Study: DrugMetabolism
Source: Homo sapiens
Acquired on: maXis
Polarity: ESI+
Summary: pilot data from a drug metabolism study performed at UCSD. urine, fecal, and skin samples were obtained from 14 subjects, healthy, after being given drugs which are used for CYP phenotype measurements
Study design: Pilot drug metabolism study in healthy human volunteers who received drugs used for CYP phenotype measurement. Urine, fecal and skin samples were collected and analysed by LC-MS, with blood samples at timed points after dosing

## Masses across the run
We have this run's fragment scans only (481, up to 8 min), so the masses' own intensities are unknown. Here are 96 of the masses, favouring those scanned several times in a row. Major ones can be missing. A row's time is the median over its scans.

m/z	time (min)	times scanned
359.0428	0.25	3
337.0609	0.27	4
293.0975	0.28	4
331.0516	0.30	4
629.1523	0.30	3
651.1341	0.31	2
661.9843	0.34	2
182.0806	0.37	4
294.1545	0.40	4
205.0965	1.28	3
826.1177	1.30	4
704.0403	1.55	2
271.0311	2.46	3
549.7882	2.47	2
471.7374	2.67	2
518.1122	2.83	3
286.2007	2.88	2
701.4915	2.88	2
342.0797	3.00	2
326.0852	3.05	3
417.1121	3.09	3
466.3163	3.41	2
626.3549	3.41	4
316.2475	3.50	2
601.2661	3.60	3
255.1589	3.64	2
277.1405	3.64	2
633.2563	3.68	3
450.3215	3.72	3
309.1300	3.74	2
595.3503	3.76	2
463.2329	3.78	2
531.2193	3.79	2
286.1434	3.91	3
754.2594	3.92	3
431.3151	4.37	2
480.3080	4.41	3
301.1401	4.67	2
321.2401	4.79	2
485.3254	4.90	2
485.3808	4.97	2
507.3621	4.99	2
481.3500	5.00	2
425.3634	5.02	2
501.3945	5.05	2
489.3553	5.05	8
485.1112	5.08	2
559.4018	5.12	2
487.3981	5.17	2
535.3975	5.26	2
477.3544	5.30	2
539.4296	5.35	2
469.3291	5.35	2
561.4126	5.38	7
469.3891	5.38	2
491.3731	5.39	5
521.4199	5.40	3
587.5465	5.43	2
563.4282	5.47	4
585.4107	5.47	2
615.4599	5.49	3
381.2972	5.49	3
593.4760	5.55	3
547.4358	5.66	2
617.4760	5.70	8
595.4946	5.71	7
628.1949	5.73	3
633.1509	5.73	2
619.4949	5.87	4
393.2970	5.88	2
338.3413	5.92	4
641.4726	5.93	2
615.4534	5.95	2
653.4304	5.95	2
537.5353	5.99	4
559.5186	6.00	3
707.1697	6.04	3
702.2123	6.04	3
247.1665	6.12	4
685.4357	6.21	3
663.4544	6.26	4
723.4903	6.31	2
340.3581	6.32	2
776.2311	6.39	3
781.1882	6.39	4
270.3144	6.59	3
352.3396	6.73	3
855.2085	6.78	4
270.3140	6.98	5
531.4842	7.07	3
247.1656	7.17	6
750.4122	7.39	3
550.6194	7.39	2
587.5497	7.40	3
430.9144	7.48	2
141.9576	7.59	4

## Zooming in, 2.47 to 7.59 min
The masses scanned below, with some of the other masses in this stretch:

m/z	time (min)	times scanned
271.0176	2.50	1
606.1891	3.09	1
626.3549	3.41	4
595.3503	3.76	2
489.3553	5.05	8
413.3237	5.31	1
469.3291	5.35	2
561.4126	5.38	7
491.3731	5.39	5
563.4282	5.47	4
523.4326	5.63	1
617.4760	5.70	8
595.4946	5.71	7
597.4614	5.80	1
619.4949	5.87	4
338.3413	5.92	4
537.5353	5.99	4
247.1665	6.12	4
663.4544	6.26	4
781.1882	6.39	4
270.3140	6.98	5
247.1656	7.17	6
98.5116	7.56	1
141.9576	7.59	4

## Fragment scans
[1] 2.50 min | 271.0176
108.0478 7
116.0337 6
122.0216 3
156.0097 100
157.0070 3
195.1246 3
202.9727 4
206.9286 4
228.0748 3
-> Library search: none. Ranked ion formulas (unconfirmed): C10H11N2O3S2+, score 0.08. Small ions: 116.0337 C4H6NO3+.

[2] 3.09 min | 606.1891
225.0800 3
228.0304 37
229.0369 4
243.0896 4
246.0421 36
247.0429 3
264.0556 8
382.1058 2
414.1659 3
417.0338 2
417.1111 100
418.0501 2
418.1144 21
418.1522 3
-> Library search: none. Ranked ion formulas (unconfirmed): C20H37N3O16P+, score 0.09.

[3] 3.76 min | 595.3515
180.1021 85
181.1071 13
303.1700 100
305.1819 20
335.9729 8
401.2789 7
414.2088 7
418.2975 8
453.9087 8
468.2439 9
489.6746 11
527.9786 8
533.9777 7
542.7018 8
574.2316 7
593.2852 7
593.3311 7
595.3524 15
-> Ion formula probably C33H47N4O6+. A better scan would help confirm this.
Annotated peaks: 595.3524 C33H47N4O6+ precursor; 468.2439 C26H34N3O5+; 180.1021 C10H14NO2+

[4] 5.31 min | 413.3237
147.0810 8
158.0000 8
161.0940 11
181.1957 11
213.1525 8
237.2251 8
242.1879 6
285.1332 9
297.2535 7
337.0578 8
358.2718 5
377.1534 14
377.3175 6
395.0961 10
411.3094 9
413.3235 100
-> Ion formula probably C22H46NaO5+. This ion alone may not settle the call.

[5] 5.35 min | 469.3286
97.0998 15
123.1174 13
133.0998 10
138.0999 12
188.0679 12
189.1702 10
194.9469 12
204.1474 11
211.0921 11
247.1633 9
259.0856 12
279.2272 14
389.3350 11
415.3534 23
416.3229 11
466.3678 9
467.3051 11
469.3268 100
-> Ion formula probably C28H46NaO4+. This ion alone may not settle the call.

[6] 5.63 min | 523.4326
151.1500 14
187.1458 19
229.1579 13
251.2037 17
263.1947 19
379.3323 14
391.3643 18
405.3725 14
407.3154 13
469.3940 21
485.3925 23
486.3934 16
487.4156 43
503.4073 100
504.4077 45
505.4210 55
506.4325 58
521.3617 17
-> Ion formula probably C32H59O5+. A better scan would help confirm this.

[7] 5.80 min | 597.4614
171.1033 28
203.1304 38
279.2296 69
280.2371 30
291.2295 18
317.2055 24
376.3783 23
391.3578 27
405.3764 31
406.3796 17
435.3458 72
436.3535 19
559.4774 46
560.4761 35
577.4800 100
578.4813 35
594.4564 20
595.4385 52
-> Ion formula probably C31H65O10+. The call may need more than this one scan. Some main peaks are unassigned, so the spectrum may be mixed.

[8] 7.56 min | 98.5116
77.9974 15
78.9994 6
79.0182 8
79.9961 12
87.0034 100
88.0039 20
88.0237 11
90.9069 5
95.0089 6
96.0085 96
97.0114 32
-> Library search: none. No formula scored well.

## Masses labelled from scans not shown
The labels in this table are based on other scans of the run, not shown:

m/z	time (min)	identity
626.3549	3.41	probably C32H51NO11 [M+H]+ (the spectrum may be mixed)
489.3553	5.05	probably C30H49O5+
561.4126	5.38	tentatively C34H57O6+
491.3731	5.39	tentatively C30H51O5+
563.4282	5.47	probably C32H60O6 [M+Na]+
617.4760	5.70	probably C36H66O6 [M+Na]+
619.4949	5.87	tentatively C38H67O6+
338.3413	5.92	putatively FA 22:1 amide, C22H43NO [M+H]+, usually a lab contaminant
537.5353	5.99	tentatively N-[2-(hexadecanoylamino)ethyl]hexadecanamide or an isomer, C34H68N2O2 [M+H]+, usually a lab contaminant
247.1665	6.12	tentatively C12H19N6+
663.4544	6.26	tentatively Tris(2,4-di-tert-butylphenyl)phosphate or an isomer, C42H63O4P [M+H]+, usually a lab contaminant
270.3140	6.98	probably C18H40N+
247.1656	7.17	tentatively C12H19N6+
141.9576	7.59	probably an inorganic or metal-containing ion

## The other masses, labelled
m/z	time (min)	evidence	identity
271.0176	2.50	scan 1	unknown
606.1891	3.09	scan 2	unknown
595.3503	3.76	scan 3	tentatively C33H47N4O6+
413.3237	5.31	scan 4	tentatively C22H46NaO5+
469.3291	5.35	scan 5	tentatively C28H46NaO4+
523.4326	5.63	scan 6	tentatively C32H59O5+
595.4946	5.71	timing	probably [M+H]+ of the molecule that gives 617.4760 (C36H66O6)
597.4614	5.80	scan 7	tentatively C31H65O10+ (the spectrum may be mixed)
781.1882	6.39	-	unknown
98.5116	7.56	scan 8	unknown

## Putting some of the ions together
- At 5.70 min, 2 masses probably come from one molecule, C36H66O6: 617.4760 [M+Na]+ and 595.4946 [M+H]+.